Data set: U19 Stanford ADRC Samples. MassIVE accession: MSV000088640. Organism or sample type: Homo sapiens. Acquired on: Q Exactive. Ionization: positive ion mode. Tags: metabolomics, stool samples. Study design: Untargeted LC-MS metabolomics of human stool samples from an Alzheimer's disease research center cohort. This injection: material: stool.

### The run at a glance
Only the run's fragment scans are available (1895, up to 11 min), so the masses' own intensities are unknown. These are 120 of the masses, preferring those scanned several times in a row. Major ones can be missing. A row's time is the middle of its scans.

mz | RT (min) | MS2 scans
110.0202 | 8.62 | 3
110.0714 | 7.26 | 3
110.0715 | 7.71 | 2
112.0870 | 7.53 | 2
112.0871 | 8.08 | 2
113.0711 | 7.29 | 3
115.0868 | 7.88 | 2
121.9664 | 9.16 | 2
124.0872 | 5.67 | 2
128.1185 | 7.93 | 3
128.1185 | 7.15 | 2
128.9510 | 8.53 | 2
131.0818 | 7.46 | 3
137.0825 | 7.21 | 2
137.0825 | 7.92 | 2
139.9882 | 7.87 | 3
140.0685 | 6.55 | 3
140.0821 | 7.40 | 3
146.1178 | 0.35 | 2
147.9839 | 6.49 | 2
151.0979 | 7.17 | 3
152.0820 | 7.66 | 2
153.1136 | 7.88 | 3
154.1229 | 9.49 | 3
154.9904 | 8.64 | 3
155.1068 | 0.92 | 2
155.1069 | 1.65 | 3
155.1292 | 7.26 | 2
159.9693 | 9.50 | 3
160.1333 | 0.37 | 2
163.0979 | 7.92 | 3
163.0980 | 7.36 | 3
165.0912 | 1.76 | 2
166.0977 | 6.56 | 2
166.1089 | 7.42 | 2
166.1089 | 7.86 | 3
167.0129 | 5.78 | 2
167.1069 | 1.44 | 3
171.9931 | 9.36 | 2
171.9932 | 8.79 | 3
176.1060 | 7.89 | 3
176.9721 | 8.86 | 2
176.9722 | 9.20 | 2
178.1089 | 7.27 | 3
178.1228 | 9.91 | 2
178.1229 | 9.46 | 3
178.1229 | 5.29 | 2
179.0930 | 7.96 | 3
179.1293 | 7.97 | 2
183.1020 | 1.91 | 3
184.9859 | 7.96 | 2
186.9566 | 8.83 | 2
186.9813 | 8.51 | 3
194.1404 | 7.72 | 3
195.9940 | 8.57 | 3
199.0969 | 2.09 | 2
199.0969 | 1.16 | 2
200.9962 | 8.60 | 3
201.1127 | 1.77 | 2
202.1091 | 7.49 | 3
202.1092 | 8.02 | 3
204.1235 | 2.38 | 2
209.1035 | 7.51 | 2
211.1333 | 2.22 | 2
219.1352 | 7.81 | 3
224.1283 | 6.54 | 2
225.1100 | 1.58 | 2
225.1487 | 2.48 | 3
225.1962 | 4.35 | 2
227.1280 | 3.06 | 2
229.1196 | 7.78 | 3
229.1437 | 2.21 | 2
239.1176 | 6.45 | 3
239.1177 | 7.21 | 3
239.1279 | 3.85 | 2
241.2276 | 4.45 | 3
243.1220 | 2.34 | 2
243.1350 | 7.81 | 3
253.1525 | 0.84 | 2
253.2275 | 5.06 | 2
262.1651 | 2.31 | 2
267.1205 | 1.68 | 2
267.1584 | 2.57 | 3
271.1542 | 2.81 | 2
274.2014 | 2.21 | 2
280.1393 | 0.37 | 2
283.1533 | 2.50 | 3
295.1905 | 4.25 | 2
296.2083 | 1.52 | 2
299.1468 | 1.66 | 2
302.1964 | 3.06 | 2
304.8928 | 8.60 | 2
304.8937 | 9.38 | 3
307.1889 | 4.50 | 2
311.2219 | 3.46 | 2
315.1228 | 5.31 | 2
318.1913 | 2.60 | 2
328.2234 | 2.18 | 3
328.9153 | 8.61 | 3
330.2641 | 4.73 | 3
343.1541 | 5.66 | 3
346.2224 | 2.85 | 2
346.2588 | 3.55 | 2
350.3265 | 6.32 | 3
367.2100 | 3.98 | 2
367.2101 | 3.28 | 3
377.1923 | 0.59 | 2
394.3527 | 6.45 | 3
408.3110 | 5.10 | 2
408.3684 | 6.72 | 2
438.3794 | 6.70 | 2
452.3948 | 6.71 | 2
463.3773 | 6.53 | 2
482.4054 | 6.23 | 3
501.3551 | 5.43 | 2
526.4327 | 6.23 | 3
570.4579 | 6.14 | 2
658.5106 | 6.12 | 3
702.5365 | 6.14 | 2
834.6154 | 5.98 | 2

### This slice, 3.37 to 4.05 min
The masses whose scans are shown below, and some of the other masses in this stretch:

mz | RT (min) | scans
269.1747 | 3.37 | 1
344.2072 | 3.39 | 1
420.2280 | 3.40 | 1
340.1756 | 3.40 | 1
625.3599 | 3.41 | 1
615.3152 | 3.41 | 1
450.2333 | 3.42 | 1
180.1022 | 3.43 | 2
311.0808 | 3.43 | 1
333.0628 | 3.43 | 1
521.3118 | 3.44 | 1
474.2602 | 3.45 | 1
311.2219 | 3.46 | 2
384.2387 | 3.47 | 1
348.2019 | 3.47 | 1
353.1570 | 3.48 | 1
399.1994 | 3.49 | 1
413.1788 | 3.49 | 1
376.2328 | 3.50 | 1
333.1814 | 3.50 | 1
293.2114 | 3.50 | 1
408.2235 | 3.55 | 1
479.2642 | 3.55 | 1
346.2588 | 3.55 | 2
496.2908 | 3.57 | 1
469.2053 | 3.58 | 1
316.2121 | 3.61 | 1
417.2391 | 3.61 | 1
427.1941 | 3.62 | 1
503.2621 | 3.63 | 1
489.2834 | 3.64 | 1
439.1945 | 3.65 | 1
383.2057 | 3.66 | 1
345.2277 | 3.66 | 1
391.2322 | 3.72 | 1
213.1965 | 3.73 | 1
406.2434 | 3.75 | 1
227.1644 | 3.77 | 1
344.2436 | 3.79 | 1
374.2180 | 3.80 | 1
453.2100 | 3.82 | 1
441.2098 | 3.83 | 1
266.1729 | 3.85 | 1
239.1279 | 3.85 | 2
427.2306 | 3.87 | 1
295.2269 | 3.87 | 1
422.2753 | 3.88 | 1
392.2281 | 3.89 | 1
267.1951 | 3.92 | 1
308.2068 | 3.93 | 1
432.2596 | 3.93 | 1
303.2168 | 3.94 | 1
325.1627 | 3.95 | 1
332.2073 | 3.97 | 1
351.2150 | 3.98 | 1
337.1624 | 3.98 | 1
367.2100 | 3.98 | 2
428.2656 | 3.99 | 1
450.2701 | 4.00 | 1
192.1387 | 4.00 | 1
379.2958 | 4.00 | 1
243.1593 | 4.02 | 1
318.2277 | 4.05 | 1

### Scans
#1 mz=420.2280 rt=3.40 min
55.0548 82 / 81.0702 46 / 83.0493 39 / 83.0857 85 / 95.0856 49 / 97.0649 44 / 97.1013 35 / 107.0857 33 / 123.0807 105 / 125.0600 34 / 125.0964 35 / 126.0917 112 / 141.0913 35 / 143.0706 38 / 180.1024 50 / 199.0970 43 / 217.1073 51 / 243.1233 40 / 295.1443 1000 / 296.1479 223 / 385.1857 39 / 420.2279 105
Ion formula probably C25H30N3O3+. This scan alone may not settle the call.
Peak formulas, by exact mass:
420.2279 = C25H30N3O3+ (precursor)
295.1443 = C18H19N2O2+
180.1024 = C10H14NO2+
126.0917 = C7H12NO+
123.0807 = C8H11O+
97.0649 = C6H9O+
95.0856 = C7H11+
83.0857 = C6H11+
81.0702 = C6H9+
55.0548 = C4H7+

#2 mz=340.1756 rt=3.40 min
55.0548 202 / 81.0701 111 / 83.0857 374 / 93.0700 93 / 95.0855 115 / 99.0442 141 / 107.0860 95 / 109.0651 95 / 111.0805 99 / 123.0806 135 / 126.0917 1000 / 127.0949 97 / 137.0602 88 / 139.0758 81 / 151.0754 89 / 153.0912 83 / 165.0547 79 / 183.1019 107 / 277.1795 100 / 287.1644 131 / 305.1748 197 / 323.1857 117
Ion formula probably C17H26NO6+.
Peak formulas, by exact mass:
183.1019 = C10H15O3+
165.0547 = C9H9O3+
153.0912 = C9H13O2+
151.0754 = C9H11O2+
139.0758 = C8H11O2+
137.0602 = C8H9O2+
126.0917 = C7H12NO+
123.0806 = C8H11O+
111.0805 = C7H11O+
109.0651 = C7H9O+
107.0860 = C8H11+
99.0442 = C5H7O2+
95.0855 = C7H11+
93.0700 = C7H9+
83.0857 = C6H11+
81.0701 = C6H9+
55.0548 = C4H7+

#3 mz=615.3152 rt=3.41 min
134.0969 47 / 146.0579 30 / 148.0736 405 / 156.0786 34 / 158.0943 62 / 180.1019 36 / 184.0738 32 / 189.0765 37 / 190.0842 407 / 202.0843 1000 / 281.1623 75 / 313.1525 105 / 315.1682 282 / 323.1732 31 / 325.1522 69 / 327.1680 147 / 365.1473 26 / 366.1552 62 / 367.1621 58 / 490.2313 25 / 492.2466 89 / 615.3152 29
Tentatively Urobilinogen, CCC1=C(C)C(Cc2[nH]c(Cc3[nH]c(CC4NC(=O)C(C)=C4CC)c(C)c3CCC(=O)O)c(CCC(=O)O)c2C)NC1=O (C33H44N4O6, [M+Na]+). Likely class: Tetrapyrroles and derivatives.
Chance of each structure for C33H44N4O6 [M+Na]+:
Urobilinogen, CCC1=C(C)C(Cc2[nH]c(Cc3[nH]c(CC4NC(=O)C(C)=C4CC)c(C)c3CCC(=O)O)c(CCC(=O)O)c2C)NC1=O, p=0.67
CCC1=C(C)C(Cc2[nH]c(Cc3[nH]c(CC4NC(=O)C(CC)=C4C)c(C)c3CCC(=O)O)c(CCC(=O)O)c2C)NC1=O, p=0.08
none of these, p=0.25
Peak formulas, by exact mass:
615.3152 = C33H44N4NaO6+ (precursor)
492.2466 = C26H35N3NaO5+
367.1621 = C16H23N4O6+
327.1680 = C17H24N2NaO3+
315.1682 = C16H24N2NaO3+
313.1525 = C16H22N2NaO3+
281.1623 = C16H22N2NaO+
202.0843 = C10H13NNaO2+
190.0842 = C9H13NNaO2+
158.0943 = C9H13NNa+
148.0736 = C7H11NNaO+
134.0969 = C9H12N+

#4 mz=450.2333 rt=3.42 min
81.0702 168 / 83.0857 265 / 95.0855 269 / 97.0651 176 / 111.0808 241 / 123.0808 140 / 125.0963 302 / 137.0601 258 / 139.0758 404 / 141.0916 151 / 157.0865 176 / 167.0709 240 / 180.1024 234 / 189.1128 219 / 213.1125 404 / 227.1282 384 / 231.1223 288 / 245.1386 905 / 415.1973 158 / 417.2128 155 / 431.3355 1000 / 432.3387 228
Neutral losses: H2O + NH3 to 415.1973. Fragments with one fitting formula: 167.0709 C9H11O3+, 157.0865 C8H13O3+, 141.0916 C8H13O2+, 139.0758 C8H11O2+, 137.0601 C8H9O2+, 125.0963 C8H13O+, 123.0808 C8H11O+, 111.0808 C7H11O+, 97.0651 C6H9O+, 95.0855 C7H11+, 83.0857 C6H11+, 81.0702 C6H9+.

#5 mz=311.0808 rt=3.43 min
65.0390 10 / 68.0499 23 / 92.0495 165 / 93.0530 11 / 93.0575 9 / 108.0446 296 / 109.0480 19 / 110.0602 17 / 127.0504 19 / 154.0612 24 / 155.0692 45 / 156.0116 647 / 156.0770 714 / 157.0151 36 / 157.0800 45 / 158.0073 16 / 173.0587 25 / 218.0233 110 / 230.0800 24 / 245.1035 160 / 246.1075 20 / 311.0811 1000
Sulfadimethoxine, C12H14N4O4S, [M+H]+, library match (level 2). SMILES COc1cc(NS(=O)(=O)c2ccc(N)cc2)nc(OC)n1 The isomer Sulfadoxine (COc1ncnc(NS(=O)(=O)c2ccc(N)cc2)c1OC) fits about as well. (Benzenoids > Benzene and substituted derivatives).
Peak formulas, by exact mass:
311.0811 = C12H15N4O4S+ (precursor)
245.1035 = C12H13N4O2+
218.0233 = C6H8N3O4S+
156.0770 = C6H10N3O2+
156.0116 = C6H6NO2S+
154.0612 = C6H8N3O2+
127.0504 = C5H7N2O2+
110.0602 = C6H8NO+
108.0446 = C6H6NO+
92.0495 = C6H6N+
65.0390 = C5H5+

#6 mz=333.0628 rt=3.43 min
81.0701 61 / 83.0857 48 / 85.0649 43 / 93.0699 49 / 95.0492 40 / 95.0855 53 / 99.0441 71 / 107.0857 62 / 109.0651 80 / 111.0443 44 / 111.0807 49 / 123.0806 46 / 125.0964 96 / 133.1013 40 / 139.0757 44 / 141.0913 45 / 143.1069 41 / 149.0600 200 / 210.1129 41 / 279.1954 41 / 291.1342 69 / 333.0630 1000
Appears at about the same time as scan 5, and together they fit one molecule, C12H14N4O4S, as [M+H]+ there and [M+Na]+ here. Tentatively Sulfadimethoxine, COc1cc(NS(=O)(=O)c2ccc(N)cc2)nc(OC)n1 (C12H14N4O4S, [M+Na]+). Likely class: Benzene and substituted derivatives. Another ion of the same compound would help confirm this.
Peak formulas, by exact mass:
333.0630 = C12H14N4NaO4S+ (precursor)
149.0600 = C9H9O2+
141.0913 = C8H13O2+
139.0757 = C8H11O2+
133.1013 = C10H13+
125.0964 = C8H13O+
123.0806 = C8H11O+
111.0807 = C7H11O+
111.0443 = C6H7O2+
109.0651 = C7H9O+
107.0857 = C8H11+
99.0441 = C5H7O2+
95.0855 = C7H11+
95.0492 = C6H7O+
93.0699 = C7H9+
85.0649 = C5H9O+
83.0857 = C6H11+
81.0701 = C6H9+

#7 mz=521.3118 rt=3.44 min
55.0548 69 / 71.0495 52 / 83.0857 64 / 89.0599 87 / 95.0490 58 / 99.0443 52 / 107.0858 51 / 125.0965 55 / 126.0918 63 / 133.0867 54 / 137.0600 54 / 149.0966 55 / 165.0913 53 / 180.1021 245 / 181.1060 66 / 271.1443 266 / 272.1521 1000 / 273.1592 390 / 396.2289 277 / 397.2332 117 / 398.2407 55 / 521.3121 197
Fragments with one fitting formula: 149.0966 C10H13O+, 137.0600 C8H9O2+, 126.0918 C7H12NO+, 125.0965 C8H13O+, 107.0858 C8H11+, 99.0443 C5H7O2+, 95.0490 C6H7O+, 89.0599 C4H9O2+, 83.0857 C6H11+, 71.0495 C4H7O+, 55.0548 C4H7+.

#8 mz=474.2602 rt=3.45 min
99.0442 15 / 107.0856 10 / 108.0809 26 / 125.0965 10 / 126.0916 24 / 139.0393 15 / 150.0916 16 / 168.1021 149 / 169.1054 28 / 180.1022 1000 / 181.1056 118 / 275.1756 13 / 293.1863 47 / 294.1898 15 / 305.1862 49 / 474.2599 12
Ranked ion formulas (unconfirmed): C25H36N3O6+ 0.61. Top candidate: [M+H]+ of C25H35N3O6. Under C25H36N3O6+: fragments: 305.1862 C17H25N2O3+, 293.1863 C16H25N2O3+, 180.1022 C10H14NO2+, 168.1021 C9H14NO2+.

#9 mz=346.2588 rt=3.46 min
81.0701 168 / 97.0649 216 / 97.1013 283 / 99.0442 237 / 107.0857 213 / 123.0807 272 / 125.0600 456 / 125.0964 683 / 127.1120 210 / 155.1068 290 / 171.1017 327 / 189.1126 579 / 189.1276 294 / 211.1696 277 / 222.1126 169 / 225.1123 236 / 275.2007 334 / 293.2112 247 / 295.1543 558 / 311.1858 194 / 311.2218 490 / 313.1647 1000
Ion C18H36NO5+, likely [M+NH4]+ of C18H32O5; structure open.
Peak formulas, by exact mass:
311.2218 = C18H31O4+
293.2112 = C18H29O3+
275.2007 = C18H27O2+
211.1696 = C13H23O2+
189.1276 = C13H17O+
189.1126 = C9H17O4+
171.1017 = C9H15O3+
155.1068 = C9H15O2+
127.1120 = C8H15O+
125.0964 = C8H13O+
125.0600 = C7H9O2+
123.0807 = C8H11O+
107.0857 = C8H11+
99.0442 = C5H7O2+
97.1013 = C7H13+
97.0649 = C6H9O+
81.0701 = C6H9+

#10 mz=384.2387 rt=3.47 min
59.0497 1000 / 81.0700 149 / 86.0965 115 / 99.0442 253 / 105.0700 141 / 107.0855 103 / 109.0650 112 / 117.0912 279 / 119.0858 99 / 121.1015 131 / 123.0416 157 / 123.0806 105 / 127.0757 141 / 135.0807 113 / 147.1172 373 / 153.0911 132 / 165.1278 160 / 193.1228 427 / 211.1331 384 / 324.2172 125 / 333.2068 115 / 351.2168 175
Ion formula probably C20H34NO6+.
Peak formulas, by exact mass:
324.2172 = C18H30NO4+
211.1331 = C12H19O3+
193.1228 = C12H17O2+
165.1278 = C11H17O+
153.0911 = C9H13O2+
147.1172 = C11H15+
135.0807 = C9H11O+
127.0757 = C7H11O2+
123.0806 = C8H11O+
121.1015 = C9H13+
119.0858 = C9H11+
117.0912 = C6H13O2+
109.0650 = C7H9O+
107.0855 = C8H11+
105.0700 = C8H9+
99.0442 = C5H7O2+
86.0965 = C5H12N+
81.0700 = C6H9+
59.0497 = C3H7O+

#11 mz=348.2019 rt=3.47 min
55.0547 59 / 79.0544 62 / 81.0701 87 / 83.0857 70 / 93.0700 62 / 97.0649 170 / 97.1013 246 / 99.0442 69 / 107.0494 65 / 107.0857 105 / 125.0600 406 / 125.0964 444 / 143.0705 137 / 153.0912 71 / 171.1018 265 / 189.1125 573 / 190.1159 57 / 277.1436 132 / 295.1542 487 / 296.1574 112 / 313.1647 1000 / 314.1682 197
Ion formula probably C16H30NO7+.
Peak formulas, by exact mass:
313.1647 = C16H25O6+
295.1542 = C16H23O5+
277.1436 = C16H21O4+
189.1125 = C9H17O4+
171.1018 = C9H15O3+
153.0912 = C9H13O2+
143.0705 = C7H11O3+
125.0964 = C8H13O+
125.0600 = C7H9O2+
107.0857 = C8H11+
107.0494 = C7H7O+
99.0442 = C5H7O2+
97.1013 = C7H13+
97.0649 = C6H9O+
93.0700 = C7H9+
83.0857 = C6H11+
81.0701 = C6H9+
79.0544 = C6H7+
55.0547 = C4H7+

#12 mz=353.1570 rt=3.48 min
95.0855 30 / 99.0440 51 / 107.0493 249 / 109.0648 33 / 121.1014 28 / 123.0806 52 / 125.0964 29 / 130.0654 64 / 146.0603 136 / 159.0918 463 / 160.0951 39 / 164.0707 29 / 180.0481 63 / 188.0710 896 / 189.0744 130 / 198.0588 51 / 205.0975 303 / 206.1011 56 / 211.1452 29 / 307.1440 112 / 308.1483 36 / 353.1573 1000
Ion formula C16H26NaO7+; adduct and structure open. Another ion of the same compound would help confirm this.

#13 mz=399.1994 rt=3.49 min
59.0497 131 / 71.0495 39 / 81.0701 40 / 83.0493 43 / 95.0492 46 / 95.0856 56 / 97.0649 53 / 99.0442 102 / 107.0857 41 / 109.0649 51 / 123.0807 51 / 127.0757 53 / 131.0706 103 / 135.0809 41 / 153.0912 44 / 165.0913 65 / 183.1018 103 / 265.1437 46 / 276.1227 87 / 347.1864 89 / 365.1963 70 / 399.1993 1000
Fragments with one fitting formula: 153.0912 C9H13O2+, 135.0809 C9H11O+, 131.0706 C6H11O3+, 127.0757 C7H11O2+, 123.0807 C8H11O+, 109.0649 C7H9O+, 107.0857 C8H11+, 99.0442 C5H7O2+, 97.0649 C6H9O+, 95.0856 C7H11+, 95.0492 C6H7O+, 83.0493 C5H7O+, 81.0701 C6H9+, 71.0495 C4H7O+, 59.0497 C3H7O+.

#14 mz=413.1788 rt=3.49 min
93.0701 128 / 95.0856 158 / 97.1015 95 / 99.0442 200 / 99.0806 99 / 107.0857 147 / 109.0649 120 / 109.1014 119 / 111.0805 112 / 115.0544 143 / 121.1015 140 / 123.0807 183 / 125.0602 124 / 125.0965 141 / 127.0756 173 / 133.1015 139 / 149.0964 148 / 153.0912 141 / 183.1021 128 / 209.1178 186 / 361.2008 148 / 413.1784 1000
Ion formula probably C18H30NaO9+.
Peak formulas, by exact mass:
413.1784 = C18H30NaO9+ (precursor)
209.1178 = C12H17O3+
183.1021 = C10H15O3+
153.0912 = C9H13O2+
149.0964 = C10H13O+
133.1015 = C10H13+
127.0756 = C7H11O2+
125.0965 = C8H13O+
125.0602 = C7H9O2+
123.0807 = C8H11O+
121.1015 = C9H13+
115.0544 = C9H7+
111.0805 = C7H11O+
109.1014 = C8H13+
109.0649 = C7H9O+
107.0857 = C8H11+
99.0806 = C6H11O+
99.0442 = C5H7O2+
97.1015 = C7H13+
95.0856 = C7H11+
93.0701 = C7H9+

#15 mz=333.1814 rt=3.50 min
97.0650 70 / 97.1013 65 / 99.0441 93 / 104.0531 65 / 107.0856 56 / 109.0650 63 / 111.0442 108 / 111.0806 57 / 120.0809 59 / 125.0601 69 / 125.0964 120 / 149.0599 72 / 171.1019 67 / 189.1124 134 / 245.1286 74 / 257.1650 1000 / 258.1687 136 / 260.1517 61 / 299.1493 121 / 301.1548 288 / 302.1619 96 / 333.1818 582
Ion C18H25N2O4+, likely [M+H]+ of C18H24N2O4; structure open. This scan alone may not settle the call.
Peak formulas, by exact mass:
333.1818 = C18H25N2O4+ (precursor)
301.1548 = C17H21N2O3+
257.1650 = C16H21N2O+
245.1286 = C14H17N2O2+
189.1124 = C9H17O4+
171.1019 = C9H15O3+
149.0599 = C9H9O2+
125.0964 = C8H13O+
125.0601 = C7H9O2+
120.0809 = C8H10N+
111.0806 = C7H11O+
111.0442 = C6H7O2+
109.0650 = C7H9O+
107.0856 = C8H11+
99.0441 = C5H7O2+
97.1013 = C7H13+
97.0650 = C6H9O+

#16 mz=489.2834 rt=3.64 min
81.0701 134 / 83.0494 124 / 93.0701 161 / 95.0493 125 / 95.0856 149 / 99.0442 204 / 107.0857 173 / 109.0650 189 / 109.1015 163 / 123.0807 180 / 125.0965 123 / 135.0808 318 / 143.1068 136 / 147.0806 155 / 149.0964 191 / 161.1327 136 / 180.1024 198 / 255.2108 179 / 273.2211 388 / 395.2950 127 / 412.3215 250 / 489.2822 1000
Ion C26H42NaO7+, likely [M+Na]+ of C26H42O7; structure open. Another ion of the same compound would help confirm this.
Peak formulas, by exact mass:
489.2822 = C26H42NaO7+ (precursor)
273.2211 = C19H29O+
255.2108 = C19H27+
161.1327 = C12H17+
149.0964 = C10H13O+
147.0806 = C10H11O+
143.1068 = C8H15O2+
135.0808 = C9H11O+
125.0965 = C8H13O+
123.0807 = C8H11O+
109.1015 = C8H13+
109.0650 = C7H9O+
107.0857 = C8H11+
99.0442 = C5H7O2+
95.0856 = C7H11+
95.0493 = C6H7O+
93.0701 = C7H9+
83.0494 = C5H7O+
81.0701 = C6H9+

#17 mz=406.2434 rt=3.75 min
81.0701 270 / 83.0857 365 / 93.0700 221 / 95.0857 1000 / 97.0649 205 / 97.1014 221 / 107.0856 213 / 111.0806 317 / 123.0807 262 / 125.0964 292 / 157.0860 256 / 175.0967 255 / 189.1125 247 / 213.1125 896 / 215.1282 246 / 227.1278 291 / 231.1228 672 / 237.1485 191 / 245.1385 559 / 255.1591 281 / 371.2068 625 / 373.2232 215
Ion formula probably C19H36NO8+.
Peak formulas, by exact mass:
371.2068 = C19H31O7+
255.1591 = C14H23O4+
245.1385 = C12H21O5+
231.1228 = C11H19O5+
227.1278 = C12H19O4+
215.1282 = C11H19O4+
213.1125 = C11H17O4+
189.1125 = C9H17O4+
175.0967 = C8H15O4+
157.0860 = C8H13O3+
125.0964 = C8H13O+
123.0807 = C8H11O+
111.0806 = C7H11O+
107.0856 = C8H11+
97.1014 = C7H13+
97.0649 = C6H9O+
95.0857 = C7H11+
93.0700 = C7H9+
83.0857 = C6H11+
81.0701 = C6H9+

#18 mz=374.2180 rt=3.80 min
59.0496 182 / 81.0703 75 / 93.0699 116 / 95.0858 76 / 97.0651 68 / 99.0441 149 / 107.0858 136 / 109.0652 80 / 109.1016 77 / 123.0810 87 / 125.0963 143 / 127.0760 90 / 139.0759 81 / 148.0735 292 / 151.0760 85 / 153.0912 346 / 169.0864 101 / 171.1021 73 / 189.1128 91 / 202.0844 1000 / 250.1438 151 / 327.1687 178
Ion formula probably C18H32NO7+. Another ion of the same compound would help confirm this.
Peak formulas, by exact mass:
327.1687 = C16H25NO6+•
189.1128 = C9H17O4+
171.1021 = C9H15O3+
169.0864 = C9H13O3+
153.0912 = C9H13O2+
151.0760 = C9H11O2+
139.0759 = C8H11O2+
127.0760 = C7H11O2+
125.0963 = C8H13O+
123.0810 = C8H11O+
109.1016 = C8H13+
109.0652 = C7H9O+
107.0858 = C8H11+
99.0441 = C5H7O2+
97.0651 = C6H9O+
95.0858 = C7H11+
93.0699 = C7H9+
81.0703 = C6H9+
59.0496 = C3H7O+

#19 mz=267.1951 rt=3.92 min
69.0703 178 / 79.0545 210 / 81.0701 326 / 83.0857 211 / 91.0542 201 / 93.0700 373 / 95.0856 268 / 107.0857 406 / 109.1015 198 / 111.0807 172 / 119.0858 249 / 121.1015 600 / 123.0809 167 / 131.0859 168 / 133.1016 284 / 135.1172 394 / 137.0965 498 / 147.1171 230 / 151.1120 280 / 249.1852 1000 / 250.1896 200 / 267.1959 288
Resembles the [M+H-2H2O]+ spectrum of FA 18:2;O3 (m/z 293.2111); the precursor differs by -C2H2. That gives C16H27O3+. The scaffold is a hypothesis.
Peak formulas, by exact mass:
267.1959 = C16H27O3+ (precursor)
249.1852 = C16H25O2+
151.1120 = C10H15O+
147.1171 = C11H15+
137.0965 = C9H13O+
135.1172 = C10H15+
133.1016 = C10H13+
131.0859 = C10H11+
123.0809 = C8H11O+
121.1015 = C9H13+
119.0858 = C9H11+
111.0807 = C7H11O+
109.1015 = C8H13+
107.0857 = C8H11+
95.0856 = C7H11+
93.0700 = C7H9+
91.0542 = C7H7+
83.0857 = C6H11+
81.0701 = C6H9+
79.0545 = C6H7+
69.0703 = C5H9+

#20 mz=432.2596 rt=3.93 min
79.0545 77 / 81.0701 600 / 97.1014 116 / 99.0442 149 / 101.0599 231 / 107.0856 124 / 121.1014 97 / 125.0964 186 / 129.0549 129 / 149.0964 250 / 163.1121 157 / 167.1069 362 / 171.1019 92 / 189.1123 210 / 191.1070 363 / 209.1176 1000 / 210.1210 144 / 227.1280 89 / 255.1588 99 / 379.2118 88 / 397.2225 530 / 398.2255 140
Ion C21H38NO8+, likely [M+NH4]+ of C21H34O8; structure open.
Peak formulas, by exact mass:
397.2225 = C21H33O7+
379.2118 = C21H31O6+
255.1588 = C14H23O4+
227.1280 = C12H19O4+
209.1176 = C12H17O3+
191.1070 = C12H15O2+
189.1123 = C9H17O4+
171.1019 = C9H15O3+
167.1069 = C10H15O2+
163.1121 = C11H15O+
149.0964 = C10H13O+
129.0549 = C6H9O3+
125.0964 = C8H13O+
121.1014 = C9H13+
107.0856 = C8H11+
101.0599 = C5H9O2+
99.0442 = C5H7O2+
97.1014 = C7H13+
81.0701 = C6H9+
79.0545 = C6H7+

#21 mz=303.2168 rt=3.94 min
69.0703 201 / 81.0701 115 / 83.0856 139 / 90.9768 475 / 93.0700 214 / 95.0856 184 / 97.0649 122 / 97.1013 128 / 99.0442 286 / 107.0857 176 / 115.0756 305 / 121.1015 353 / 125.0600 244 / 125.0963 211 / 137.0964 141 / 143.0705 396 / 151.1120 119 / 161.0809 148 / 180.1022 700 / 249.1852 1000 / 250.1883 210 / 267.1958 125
Tentatively the lipid FA 16:1;O3 (C16H30O5, [M+H]+).
Peak formulas, by exact mass:
267.1958 = C16H27O3+
249.1852 = C16H25O2+
161.0809 = C7H13O4+
151.1120 = C10H15O+
143.0705 = C7H11O3+
137.0964 = C9H13O+
125.0963 = C8H13O+
125.0600 = C7H9O2+
121.1015 = C9H13+
115.0756 = C6H11O2+
107.0857 = C8H11+
99.0442 = C5H7O2+
97.1013 = C7H13+
97.0649 = C6H9O+
95.0856 = C7H11+
93.0700 = C7H9+
83.0856 = C6H11+
81.0701 = C6H9+
69.0703 = C5H9+

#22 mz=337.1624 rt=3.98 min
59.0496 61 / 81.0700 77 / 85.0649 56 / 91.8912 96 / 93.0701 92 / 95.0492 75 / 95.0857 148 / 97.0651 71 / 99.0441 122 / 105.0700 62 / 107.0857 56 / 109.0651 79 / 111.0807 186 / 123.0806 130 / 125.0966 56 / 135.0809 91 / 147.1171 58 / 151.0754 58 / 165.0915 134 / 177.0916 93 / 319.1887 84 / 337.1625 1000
Ion formula probably C16H26NaO6+. Another ion of the same compound would help confirm this.
Peak formulas, by exact mass:
337.1625 = C16H26NaO6+ (precursor)
177.0916 = C11H13O2+
165.0915 = C10H13O2+
151.0754 = C9H11O2+
147.1171 = C11H15+
135.0809 = C9H11O+
125.0966 = C8H13O+
123.0806 = C8H11O+
111.0807 = C7H11O+
109.0651 = C7H9O+
107.0857 = C8H11+
105.0700 = C8H9+
99.0441 = C5H7O2+
97.0651 = C6H9O+
95.0857 = C7H11+
95.0492 = C6H7O+
93.0701 = C7H9+
85.0649 = C5H9O+
81.0700 = C6H9+
59.0496 = C3H7O+

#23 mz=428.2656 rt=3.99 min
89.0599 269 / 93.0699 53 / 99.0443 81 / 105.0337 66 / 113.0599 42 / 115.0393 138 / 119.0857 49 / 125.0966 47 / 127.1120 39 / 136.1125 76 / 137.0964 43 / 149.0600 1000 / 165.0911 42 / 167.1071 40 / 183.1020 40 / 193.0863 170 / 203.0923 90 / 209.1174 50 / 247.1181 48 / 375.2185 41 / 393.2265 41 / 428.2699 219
Ion C22H38NO7+, likely [M+NH4]+ of C22H34O7; structure open.
Peak formulas, by exact mass:
428.2699 = C22H38NO7+ (precursor)
393.2265 = C22H33O6+
247.1181 = C11H19O6+
209.1174 = C12H17O3+
203.0923 = C9H15O5+
193.0863 = C11H13O3+
183.1020 = C10H15O3+
165.0911 = C10H13O2+
149.0600 = C9H9O2+
137.0964 = C9H13O+
125.0966 = C8H13O+
119.0857 = C9H11+
115.0393 = C5H7O3+
113.0599 = C6H9O2+
105.0337 = C7H5O+
99.0443 = C5H7O2+
93.0699 = C7H9+
89.0599 = C4H9O2+

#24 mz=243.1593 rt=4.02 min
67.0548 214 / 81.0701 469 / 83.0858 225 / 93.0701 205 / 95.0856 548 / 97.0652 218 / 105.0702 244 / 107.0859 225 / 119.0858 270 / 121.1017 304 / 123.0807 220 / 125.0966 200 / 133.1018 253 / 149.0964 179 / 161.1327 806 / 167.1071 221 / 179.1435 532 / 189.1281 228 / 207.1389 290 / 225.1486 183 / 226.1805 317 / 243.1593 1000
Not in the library, but it fragments like Dodecanedioic acid (O=C(O)CCCCCCCCCCC(=O)O) offset by +12.0000 = +C. Formula C13H22O4, [M+H]+. The formula is firmer than the structure.
Peak formulas, by exact mass:
243.1593 = C13H23O4+ (precursor)
225.1486 = C13H21O3+
207.1389 = C13H19O2+
189.1281 = C13H17O+
179.1435 = C12H19O+
161.1327 = C12H17+
133.1018 = C10H13+
125.0966 = C8H13O+
123.0807 = C8H11O+
121.1017 = C9H13+
119.0858 = C9H11+
107.0859 = C8H11+
105.0702 = C8H9+
97.0652 = C6H9O+
95.0856 = C7H11+
93.0701 = C7H9+
83.0858 = C6H11+
81.0701 = C6H9+
67.0548 = C5H7+

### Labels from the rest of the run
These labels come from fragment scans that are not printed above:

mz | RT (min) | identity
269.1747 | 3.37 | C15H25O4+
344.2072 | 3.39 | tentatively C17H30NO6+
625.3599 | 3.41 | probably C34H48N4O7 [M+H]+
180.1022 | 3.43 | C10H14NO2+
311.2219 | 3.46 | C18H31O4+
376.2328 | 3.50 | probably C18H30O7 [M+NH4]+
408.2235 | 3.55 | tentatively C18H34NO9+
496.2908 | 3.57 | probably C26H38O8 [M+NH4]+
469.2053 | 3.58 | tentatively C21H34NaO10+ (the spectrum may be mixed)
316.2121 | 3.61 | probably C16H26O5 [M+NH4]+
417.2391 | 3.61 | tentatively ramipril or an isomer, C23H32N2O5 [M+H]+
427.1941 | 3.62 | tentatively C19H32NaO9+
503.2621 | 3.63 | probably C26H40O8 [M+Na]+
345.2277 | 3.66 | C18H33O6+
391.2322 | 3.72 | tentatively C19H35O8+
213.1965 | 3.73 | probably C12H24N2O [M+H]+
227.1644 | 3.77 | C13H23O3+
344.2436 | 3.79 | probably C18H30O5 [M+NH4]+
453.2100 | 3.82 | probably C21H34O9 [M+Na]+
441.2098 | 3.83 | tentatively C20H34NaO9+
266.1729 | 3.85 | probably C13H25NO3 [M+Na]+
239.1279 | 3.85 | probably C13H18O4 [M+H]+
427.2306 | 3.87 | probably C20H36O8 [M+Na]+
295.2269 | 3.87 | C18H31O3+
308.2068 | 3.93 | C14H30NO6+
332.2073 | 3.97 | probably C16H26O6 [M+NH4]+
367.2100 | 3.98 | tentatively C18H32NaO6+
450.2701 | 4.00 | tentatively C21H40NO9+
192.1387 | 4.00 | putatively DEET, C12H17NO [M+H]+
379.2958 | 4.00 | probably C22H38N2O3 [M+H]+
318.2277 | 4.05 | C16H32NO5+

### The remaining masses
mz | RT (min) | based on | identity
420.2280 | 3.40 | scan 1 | tentatively C25H30N3O3+
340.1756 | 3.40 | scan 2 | tentatively C17H26NO6+
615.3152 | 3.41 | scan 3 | tentatively Urobilinogen, C33H44N4O6 [M+Na]+
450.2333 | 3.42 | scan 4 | unassigned
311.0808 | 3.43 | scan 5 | putatively Sulfadimethoxine or an isomer, C12H14N4O4S [M+H]+, often an added standard
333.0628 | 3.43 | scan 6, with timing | probably [M+Na]+ of the molecule that gives 311.0808 (putatively Sulfadimethoxine or an isomer), often an added standard
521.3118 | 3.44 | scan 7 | unassigned
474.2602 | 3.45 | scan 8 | unassigned
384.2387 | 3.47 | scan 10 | tentatively C20H34NO6+
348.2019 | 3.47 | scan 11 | tentatively C16H30NO7+
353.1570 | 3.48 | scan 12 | probably C16H26NaO7+
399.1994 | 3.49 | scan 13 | unassigned
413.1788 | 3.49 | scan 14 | tentatively C18H30NaO9+
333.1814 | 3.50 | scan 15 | probably C18H24N2O4 [M+H]+
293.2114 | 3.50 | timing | probably [M+H-2H2O]+ of the molecule that gives 346.2588 (C18H32O5)
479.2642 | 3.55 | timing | probably [M+H]+ of the molecule that gives 496.2908 (C26H38O8)
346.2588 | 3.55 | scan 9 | probably C18H32O5 [M+NH4]+
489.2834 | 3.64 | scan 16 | probably C26H42O7 [M+Na]+
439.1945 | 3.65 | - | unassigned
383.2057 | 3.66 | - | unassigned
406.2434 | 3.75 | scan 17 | tentatively C19H36NO8+
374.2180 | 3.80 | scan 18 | tentatively C18H32NO7+
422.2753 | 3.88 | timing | probably [M+NH4]+ of the molecule that gives 427.2306 (C20H36O8)
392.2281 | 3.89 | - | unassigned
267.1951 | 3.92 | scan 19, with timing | probably [M+H-2H2O]+ of the molecule that gives 303.2168 (tentatively FA 16:1;O3)
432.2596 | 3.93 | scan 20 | probably C21H34O8 [M+NH4]+
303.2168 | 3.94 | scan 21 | tentatively FA 16:1;O3, C16H30O5 [M+H]+
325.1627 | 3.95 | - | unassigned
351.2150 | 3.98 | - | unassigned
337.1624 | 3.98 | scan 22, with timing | probably [M+Na]+ of the molecule that gives 332.2073 (C16H26O6)
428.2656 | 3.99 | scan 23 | probably C22H34O7 [M+NH4]+
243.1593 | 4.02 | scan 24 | probably C13H22O4 [M+H]+

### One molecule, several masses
- At 3.43 min, 2 masses probably come from one molecule, putatively Sulfadimethoxine or an isomer (C12H14N4O4S), often an added standard: 311.0808 [M+H]+ and 333.0628 [M+Na]+.
- At 3.55 min, 2 masses probably come from one molecule, C18H32O5: 346.2588 [M+NH4]+ and 293.2114 [M+H-2H2O]+.
- At 3.57 min, 2 masses probably come from one molecule, C26H38O8: 496.2908 [M+NH4]+ and 479.2642 [M+H]+.
- At 3.87 min, 2 masses probably come from one molecule, C20H36O8: 427.2306 [M+Na]+ and 422.2753 [M+NH4]+.
- At 3.94 min, 2 masses probably come from one molecule, tentatively FA 16:1;O3 (C16H30O5): 303.2168 [M+H]+ and 267.1951 [M+H-2H2O]+.
- At 3.97 min, 2 masses probably come from one molecule, C16H26O6: 332.2073 [M+NH4]+ and 337.1624 [M+Na]+.